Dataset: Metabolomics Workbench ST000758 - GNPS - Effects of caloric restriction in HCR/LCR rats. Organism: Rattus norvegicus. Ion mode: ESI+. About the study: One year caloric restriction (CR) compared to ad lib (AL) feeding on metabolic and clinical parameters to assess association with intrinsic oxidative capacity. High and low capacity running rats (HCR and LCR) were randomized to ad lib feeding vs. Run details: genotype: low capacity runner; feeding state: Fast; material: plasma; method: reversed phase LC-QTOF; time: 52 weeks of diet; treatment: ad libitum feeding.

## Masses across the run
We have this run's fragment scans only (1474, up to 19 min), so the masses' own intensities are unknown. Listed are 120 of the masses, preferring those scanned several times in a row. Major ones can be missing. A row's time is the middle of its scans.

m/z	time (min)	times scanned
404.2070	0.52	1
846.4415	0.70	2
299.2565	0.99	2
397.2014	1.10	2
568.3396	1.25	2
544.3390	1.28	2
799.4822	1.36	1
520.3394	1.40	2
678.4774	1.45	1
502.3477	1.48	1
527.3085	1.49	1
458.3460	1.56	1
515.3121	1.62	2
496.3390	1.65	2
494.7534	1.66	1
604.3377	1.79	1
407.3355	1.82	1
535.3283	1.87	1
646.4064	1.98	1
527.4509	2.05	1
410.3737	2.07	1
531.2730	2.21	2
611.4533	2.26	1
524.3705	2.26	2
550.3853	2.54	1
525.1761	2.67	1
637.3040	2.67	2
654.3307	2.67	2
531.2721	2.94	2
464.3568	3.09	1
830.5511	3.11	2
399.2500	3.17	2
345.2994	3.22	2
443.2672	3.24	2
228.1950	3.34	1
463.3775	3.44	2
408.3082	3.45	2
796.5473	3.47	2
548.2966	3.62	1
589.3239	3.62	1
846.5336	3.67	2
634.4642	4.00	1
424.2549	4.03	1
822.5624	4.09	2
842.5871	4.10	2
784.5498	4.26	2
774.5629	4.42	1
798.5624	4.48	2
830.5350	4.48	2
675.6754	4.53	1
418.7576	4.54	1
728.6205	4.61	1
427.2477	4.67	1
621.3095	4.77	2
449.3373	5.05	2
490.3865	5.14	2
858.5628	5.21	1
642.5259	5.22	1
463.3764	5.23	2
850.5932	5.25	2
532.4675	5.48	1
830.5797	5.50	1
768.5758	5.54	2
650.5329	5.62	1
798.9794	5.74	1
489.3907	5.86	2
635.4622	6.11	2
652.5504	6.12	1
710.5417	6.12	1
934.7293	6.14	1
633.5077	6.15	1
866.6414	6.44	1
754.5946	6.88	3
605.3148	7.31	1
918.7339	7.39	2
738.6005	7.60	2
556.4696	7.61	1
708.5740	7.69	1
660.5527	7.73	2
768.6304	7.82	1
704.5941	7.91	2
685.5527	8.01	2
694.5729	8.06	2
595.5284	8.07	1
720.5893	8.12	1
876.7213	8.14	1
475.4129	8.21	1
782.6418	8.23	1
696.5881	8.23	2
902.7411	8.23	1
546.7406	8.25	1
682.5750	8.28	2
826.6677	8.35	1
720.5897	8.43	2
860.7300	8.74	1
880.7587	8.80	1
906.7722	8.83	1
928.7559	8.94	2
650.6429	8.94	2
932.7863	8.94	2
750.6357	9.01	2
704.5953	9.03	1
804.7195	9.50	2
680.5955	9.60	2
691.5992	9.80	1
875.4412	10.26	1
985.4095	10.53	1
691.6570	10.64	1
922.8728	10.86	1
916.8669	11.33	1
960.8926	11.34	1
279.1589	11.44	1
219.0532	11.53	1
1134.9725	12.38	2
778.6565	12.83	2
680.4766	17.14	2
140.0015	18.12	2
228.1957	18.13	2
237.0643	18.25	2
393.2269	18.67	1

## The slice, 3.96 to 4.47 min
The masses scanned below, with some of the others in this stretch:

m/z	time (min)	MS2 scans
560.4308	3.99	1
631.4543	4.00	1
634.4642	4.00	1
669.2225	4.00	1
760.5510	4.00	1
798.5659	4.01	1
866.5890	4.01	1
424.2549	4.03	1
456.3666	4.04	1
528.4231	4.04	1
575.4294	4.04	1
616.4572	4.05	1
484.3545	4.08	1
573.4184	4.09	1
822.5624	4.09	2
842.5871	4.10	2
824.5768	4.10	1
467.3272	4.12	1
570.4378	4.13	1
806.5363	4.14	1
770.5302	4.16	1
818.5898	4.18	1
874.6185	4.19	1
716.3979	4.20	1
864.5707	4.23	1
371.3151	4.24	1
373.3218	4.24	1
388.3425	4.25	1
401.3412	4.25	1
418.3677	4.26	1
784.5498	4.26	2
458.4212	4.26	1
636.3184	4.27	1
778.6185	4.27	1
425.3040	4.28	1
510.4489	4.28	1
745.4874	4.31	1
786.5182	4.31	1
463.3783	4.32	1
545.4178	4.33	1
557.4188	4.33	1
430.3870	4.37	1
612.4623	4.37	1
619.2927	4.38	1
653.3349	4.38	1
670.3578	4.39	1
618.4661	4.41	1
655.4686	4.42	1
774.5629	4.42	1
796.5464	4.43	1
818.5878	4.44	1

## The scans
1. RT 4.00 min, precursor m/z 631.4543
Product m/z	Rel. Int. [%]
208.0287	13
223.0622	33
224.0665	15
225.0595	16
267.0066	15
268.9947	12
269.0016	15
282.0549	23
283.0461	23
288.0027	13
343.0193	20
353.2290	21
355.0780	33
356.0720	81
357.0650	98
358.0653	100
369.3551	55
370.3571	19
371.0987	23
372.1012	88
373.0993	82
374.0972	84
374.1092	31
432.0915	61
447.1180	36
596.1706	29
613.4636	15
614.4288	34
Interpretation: Ion formula probably C38H63O7+. This ion alone may not settle the call. Much of the strong signal is not assigned to this ion.

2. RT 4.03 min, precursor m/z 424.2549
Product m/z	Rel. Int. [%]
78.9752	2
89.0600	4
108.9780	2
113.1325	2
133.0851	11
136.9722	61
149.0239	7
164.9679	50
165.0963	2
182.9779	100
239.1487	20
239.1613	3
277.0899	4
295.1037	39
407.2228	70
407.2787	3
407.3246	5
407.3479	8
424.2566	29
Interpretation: Ion C20H42NO4S2+, likely [M+NH4]+ of C20H38O4S2; structure open.
Possible structures for C20H38O4S2 [M+NH4]+ (probability): CCCCC(CC)COC(=O)CSSCC(=O)OCC(CC)CCCC 0.29; CC(C)CCCCCOC(=O)CSSCC(=O)OCCCCCC(C)C 0.14; octyl 2-[(2-octoxy-2-oxoethyl)disulfanyl]acetate, CCCCCCCCOC(=O)CSSCC(=O)OCCCCCCCC 0.07; CCCCC(C)CCOC(=O)CSSCC(=O)OCCC(C)CCCC 0.04; CC(C)CCC(C)COC(=O)CSSCC(=O)OCC(C)CCC(C)C 0.03; other 0.43
Fragment ions: 136.9722 = C3H5O2S2+; 164.9679 = C4H5O3S2+; 182.9779 = C4H7O4S2+; 295.1037 = C12H23O4S2+ (C8H19N lost); 424.2566 = C20H42NO4S2+ precursor

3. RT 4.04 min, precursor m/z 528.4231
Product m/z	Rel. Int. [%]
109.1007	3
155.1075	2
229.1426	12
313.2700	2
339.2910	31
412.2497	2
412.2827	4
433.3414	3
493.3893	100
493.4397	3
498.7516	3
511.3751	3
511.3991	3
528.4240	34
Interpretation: Ion C30H58NO6+, likely [M+NH4]+ of C30H54O6; structure open. This scan alone may not settle the call.
Fragment ions: 229.1426 = C12H21O4+; 339.2910 = C21H39O3+ (C9H19NO3 lost); 493.3893 = C30H53O5+ (H2O + NH3 lost); 528.4240 = C30H58NO6+ precursor

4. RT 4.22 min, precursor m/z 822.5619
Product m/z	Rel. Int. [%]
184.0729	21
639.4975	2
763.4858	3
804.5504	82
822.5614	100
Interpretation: Likely the lipid PC 38:6;O (C46H80NO9P, [M+H]+).
Fragment ions: 184.0729 = C5H15NO4P+; 804.5504 = C46H79NO8P+ (H2O lost); 822.5614 = C46H81NO9P+ precursor

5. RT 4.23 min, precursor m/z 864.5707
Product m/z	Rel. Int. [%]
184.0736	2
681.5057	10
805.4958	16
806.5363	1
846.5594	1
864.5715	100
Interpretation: Ion formula probably C46H84NNaO10P+. Class: Glycerophospholipids.
Fragment ions: 805.4958 = C43H75NaO10P+ (C3H9N lost); 846.5594 = C46H82NNaO9P+ (H2O lost); 864.5715 = C46H84NNaO10P+ precursor

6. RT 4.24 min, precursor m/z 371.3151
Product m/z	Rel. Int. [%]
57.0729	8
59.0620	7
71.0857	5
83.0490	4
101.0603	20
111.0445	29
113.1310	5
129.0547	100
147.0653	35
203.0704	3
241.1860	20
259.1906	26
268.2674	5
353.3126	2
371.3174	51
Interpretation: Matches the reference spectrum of Di(2-ethylhexyl) adipate. Formula C22H42O4, ion [M+H]+, structure CCCCC(CC)COC(=O)CCCCC(=O)OCC(CC)CCCC. No standard was run, so an isomer is possible.
Fragment ions: 71.0857 = C5H11+; 83.0490 = C5H7O+; 101.0603 = C5H9O2+; 111.0445 = C6H7O2+; 129.0547 = C6H9O3+; 147.0653 = C6H11O4+; 259.1906 = C14H27O4+ (piece *OC(=O)CCCCC(=O)OCC(CC)CCCC); 371.3174 = C22H43O4+ precursor

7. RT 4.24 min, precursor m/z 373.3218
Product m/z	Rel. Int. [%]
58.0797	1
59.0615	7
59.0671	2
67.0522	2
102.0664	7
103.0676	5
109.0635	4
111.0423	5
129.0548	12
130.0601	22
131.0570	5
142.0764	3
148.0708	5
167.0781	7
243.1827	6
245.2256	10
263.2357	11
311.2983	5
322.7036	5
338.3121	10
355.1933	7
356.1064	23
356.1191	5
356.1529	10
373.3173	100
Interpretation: Ion formula probably C22H43O4+. What was isolated is the M+2 isotope of that ion.

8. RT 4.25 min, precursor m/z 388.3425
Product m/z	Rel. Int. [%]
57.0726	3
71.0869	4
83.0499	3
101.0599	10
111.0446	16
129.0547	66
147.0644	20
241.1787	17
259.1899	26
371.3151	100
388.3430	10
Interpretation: Elutes with scan 6, and together they fit one molecule, C22H42O4, as [M+H]+ there and [M+NH4]+ here. [M+NH4]+ of C22H42O4, probably Di(2-ethylhexyl) adipate, CCCCC(CC)COC(=O)CCCCC(=O)OCC(CC)CCCC.
Possible structures for C22H42O4 [M+NH4]+ (probability): Di(2-ethylhexyl) adipate, CCCCC(CC)COC(=O)CCCCC(=O)OCC(CC)CCCC 0.85; Dioctyl adipate, CCCCCCCCOC(=O)CCCCC(=O)OCCCCCCCC 0.07; other 0.08
Fragment ions: 101.0599 = C5H9O2+; 111.0446 = C6H7O2+; 129.0547 = C6H9O3+; 147.0644 = C6H11O4+; 259.1899 = C14H27O4+ (piece *OC(=O)CCCCC(=O)OCC(CC)CCCC); 371.3151 = C22H43O4+ (NH3 lost); 388.3430 = C22H46NO4+ precursor

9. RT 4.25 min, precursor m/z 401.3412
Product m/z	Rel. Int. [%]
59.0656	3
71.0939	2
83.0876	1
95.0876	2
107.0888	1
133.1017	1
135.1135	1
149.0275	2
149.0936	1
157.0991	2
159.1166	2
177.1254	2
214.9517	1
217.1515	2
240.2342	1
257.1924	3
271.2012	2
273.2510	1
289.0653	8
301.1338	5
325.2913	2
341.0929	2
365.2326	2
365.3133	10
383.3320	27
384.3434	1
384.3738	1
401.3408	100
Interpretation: Ion C27H45O2+, likely [M+H]+ of C27H44O2; structure open.

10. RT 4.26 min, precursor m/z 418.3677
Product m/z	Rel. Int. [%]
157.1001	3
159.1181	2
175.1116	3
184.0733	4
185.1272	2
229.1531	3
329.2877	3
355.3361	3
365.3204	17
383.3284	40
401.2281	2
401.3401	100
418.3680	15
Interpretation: Appears at about the same time as scan 9, and together they fit one molecule, C27H44O2, as [M+H]+ there and [M+NH4]+ here. That would make the ion C27H48NO2+.
Fragment ions: 365.3204 = C27H41+ (2 H2O + NH3 lost); 401.3401 = C27H45O2+ (NH3 lost); 418.3680 = C27H48NO2+ precursor

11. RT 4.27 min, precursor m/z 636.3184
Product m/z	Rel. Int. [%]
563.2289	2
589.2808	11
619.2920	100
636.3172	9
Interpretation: Losses from the precursor: NH3 to 619.2920.

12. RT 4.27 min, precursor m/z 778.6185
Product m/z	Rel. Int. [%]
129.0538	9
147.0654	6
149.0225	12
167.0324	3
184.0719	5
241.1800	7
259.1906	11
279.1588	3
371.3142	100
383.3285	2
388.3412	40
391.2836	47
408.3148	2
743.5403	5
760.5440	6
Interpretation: Ion formula probably C46H84NO8+. This ion alone may not settle the call.
Fragment ions: 147.0654 = C6H11O4+; 241.1800 = C14H25O3+; 259.1906 = C14H27O4+; 371.3142 = C22H43O4+; 388.3412 = C22H46NO4+; 391.2836 = C24H39O4+

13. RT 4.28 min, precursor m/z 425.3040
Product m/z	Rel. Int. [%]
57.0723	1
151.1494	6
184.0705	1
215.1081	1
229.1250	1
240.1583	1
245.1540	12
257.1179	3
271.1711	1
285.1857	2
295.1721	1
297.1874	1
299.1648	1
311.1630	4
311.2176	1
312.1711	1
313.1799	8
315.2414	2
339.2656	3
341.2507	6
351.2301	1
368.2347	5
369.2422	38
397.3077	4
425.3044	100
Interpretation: Ion formula probably C28H41O3+.
Fragment ions: 245.1540 = C16H21O2+ (C12H20O lost); 257.1179 = C16H17O3+ (C12H24 lost); 285.1857 = C19H25O2+ (C9H16O lost); 311.1630 = C20H23O3+ (C8H18 lost); 313.1799 = C20H25O3+ (C8H16 lost); 368.2347 = C24H32O3+•; 369.2422 = C24H33O3+ (C4H8 lost); 425.3044 = C28H41O3+ precursor

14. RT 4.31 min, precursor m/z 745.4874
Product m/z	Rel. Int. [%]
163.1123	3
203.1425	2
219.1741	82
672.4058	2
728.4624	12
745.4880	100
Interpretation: Tentatively CC(C)(C)c1cc(Cn2c(=O)n(Cc3cc(C(C)(C)C)c(O)c(C(C)(C)C)c3)c(=O)n(Cc3cc(C(C)(C)C)c(O)c(C(C)(C)C)c3)c2=O)ccc1O (C44H61N3O6, [M+NH4]+).
Possible structures for C44H61N3O6 [M+NH4]+ (probability): CC(C)(C)c1cc(Cn2c(=O)n(Cc3cc(C(C)(C)C)c(O)c(C(C)(C)C)c3)c(=O)n(Cc3cc(C(C)(C)C)c(O)c(C(C)(C)C)c3)c2=O)ccc1O 0.67; other 0.33
Fragment ions: 219.1741 = C15H23O+; 728.4624 = C44H62N3O6+ (NH3 lost); 745.4880 = C44H65N4O6+ precursor

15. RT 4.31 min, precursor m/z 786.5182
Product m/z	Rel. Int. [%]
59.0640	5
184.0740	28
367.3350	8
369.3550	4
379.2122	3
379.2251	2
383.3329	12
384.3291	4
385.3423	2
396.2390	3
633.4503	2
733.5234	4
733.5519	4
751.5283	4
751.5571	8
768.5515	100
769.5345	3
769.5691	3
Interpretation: Ion formula probably C46H68N5O6+. This ion alone may not settle the call.

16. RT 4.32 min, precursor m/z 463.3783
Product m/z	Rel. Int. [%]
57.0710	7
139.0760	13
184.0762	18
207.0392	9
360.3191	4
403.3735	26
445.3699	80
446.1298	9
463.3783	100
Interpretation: Ion formula probably C29H51O4+. This scan alone may not settle the call.
Fragment ions: 139.0760 = C8H11O2+; 445.3699 = C29H49O3+ (H2O lost); 463.3783 = C29H51O4+ precursor

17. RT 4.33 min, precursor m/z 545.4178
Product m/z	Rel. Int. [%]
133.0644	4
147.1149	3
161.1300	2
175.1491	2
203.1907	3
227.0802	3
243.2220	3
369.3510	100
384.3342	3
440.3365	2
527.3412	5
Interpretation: Ion formula probably C34H57O5+. This scan alone may not settle the call.
Possible structures for C34H56O5 [M+H]+ (probability): CC(C)CCCC(C)C1CCC2C3CC=C4CC(OC(=O)OCC5(C)OOC5(C)C)CCC4(C)C3CCC12C 0.24; COCCOC(=O)CCC(=O)OC1CCC2(C)C(=CCC3C2CCC2(C)C(C(C)CCCC(C)C)CCC32)C1 0.05; other 0.71
Fragment ions: 133.0644 = C9H9O+; 369.3510 = C27H45+ (C7H12O5 lost)

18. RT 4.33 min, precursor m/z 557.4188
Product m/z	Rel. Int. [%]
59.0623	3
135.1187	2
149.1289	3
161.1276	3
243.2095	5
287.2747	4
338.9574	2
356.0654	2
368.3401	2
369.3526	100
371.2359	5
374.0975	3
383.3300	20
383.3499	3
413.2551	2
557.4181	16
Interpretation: Ion formula probably C35H57O5+. This scan alone may not settle the call.
Possible structures for C35H56O5 [M+H]+ (probability): C=CCOC(=O)C(C)COC(=O)OC1CCC2(C)C(=CCC3C2CCC2(C)C(C(C)CCCC(C)C)CCC32)C1 0.09; CC(C)CCCC(C)C1CCC2C3CC=C4CC(OCCC5CC(C(=O)O)(C(=O)O)C5)CCC4(C)C3CCC12C 0.04; other 0.87
Fragment ions: 287.2747 = C21H35+; 369.3526 = C27H45+ (C8H12O5 lost); 383.3300 = C27H43O+ (C8H14O4 lost); 557.4181 = C35H57O5+ precursor

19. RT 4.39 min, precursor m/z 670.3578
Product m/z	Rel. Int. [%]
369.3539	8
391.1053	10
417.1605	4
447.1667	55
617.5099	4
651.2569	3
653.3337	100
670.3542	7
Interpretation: Candidate ion formulas, none certain: C32H57NNaO10S+, score 0.25. Losses from the precursor: NH3 to 653.3337.

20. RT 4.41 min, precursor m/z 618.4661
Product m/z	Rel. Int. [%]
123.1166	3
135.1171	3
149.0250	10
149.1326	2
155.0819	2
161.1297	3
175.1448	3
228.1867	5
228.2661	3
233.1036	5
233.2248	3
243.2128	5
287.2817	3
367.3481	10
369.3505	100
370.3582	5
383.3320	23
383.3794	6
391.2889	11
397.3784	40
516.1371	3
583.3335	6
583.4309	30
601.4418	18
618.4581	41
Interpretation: Losses from the precursor: NH3 to 601.4418, H2O + NH3 to 583.4309.

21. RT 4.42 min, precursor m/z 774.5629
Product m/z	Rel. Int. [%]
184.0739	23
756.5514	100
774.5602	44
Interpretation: Likely the lipid PC 34:2;O (C42H80NO9P, [M+H]+).
Fragment ions: 184.0739 = C5H15NO4P+; 756.5514 = C42H79NO8P+ (H2O lost); 774.5602 = C42H81NO9P+ precursor

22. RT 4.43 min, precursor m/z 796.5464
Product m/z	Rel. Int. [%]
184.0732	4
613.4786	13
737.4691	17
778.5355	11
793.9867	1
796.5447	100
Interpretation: Comes out with scan 21, and the two masses fit one molecule, C42H80NO9P, as [M+H]+ there and [M+Na]+ here. So this ion is probably C42H80NNaO9P+.
Fragment ions: 778.5355 = C42H78NNaO8P+ (H2O lost); 796.5447 = C42H80NNaO9P+ precursor

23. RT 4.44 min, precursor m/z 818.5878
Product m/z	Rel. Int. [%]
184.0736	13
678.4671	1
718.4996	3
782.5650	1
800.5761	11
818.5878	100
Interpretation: Ion C44H85NO10P+, likely [M+H]+ of C44H84NO10P; structure open.
Fragment ions: 184.0736 = C5H15NO4P+; 718.4996 = C38H73NO9P+ (C6H12O lost); 818.5878 = C44H85NO10P+ precursor

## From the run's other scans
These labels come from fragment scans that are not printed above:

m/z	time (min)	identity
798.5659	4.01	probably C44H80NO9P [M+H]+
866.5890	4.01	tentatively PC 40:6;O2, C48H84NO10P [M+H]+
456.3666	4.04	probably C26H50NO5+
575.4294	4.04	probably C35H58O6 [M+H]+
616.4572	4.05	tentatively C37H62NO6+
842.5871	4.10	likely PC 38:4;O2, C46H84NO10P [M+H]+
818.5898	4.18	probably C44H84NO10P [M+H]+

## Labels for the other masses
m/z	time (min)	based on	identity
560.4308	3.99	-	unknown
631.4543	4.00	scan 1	tentatively C38H63O7+ (the spectrum may be mixed)
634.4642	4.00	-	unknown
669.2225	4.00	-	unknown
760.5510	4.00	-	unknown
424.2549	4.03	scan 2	probably C20H38O4S2 [M+NH4]+
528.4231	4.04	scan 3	probably C30H54O6 [M+NH4]+
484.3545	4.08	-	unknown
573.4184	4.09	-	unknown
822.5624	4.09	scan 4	likely PC 38:6;O, C46H80NO9P [M+H]+
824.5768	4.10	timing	probably [M+H-H2O]+ of the molecule that gives 842.5871 (likely PC 38:4;O2)
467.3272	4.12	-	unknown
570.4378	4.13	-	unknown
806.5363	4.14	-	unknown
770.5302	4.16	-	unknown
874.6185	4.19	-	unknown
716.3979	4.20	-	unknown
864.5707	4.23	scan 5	tentatively C46H84NNaO10P+
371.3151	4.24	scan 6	putatively Di(2-ethylhexyl) adipate, C22H42O4 [M+H]+, usually a lab contaminant
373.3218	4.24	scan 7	perhaps an isotope peak of C22H43O4+
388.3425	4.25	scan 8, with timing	probably [M+NH4]+ of the molecule that gives 371.3151 (putatively Di(2-ethylhexyl) adipate), usually a lab contaminant
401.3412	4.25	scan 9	probably C27H44O2 [M+H]+
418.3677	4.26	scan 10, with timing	probably [M+NH4]+ of the molecule that gives 401.3412 (C27H44O2)
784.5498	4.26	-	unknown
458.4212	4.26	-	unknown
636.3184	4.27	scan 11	unknown
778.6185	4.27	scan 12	tentatively C46H84NO8+
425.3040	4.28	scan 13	tentatively C28H41O3+
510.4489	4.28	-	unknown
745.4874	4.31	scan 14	tentatively CC(C)(C)c1cc(Cn2c(=O)n(Cc3cc(C(C)(C)C)c(O)c(C(C)(C)C)c3)c(=O)n(Cc3cc(C(C)(C)C)c(O)c(C(C)(C)C)c3)c2=O)ccc1O, C44H61N3O6 [M+NH4]+, usually a lab contaminant
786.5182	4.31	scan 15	tentatively C46H68N5O6+
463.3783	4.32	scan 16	tentatively C29H51O4+
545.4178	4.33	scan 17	tentatively C34H57O5+
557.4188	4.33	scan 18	tentatively C35H57O5+
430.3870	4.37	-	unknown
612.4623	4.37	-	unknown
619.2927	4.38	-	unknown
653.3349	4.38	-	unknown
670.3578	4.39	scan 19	unknown
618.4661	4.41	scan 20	unknown
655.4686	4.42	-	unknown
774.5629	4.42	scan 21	likely PC 34:2;O, C42H80NO9P [M+H]+
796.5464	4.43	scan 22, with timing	probably [M+Na]+ of the molecule that gives 774.5629 (likely PC 34:2;O)
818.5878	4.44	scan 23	probably C44H84NO10P [M+H]+

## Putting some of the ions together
- At 4.10 min, 2 masses probably come from one molecule, likely PC 38:4;O2 (C46H84NO10P): 842.5871 [M+H]+ and 824.5768 [M+H-H2O]+.
- At 4.24 min, 2 masses probably come from one molecule, putatively Di(2-ethylhexyl) adipate (C22H42O4), usually a lab contaminant: 371.3151 [M+H]+ and 388.3425 [M+NH4]+.
- At 4.25 min, 2 masses probably come from one molecule, C27H44O2: 401.3412 [M+H]+ and 418.3677 [M+NH4]+.
- At 4.42 min, 2 masses probably come from one molecule, likely PC 34:2;O (C42H80NO9P): 774.5629 [M+H]+ and 796.5464 [M+Na]+.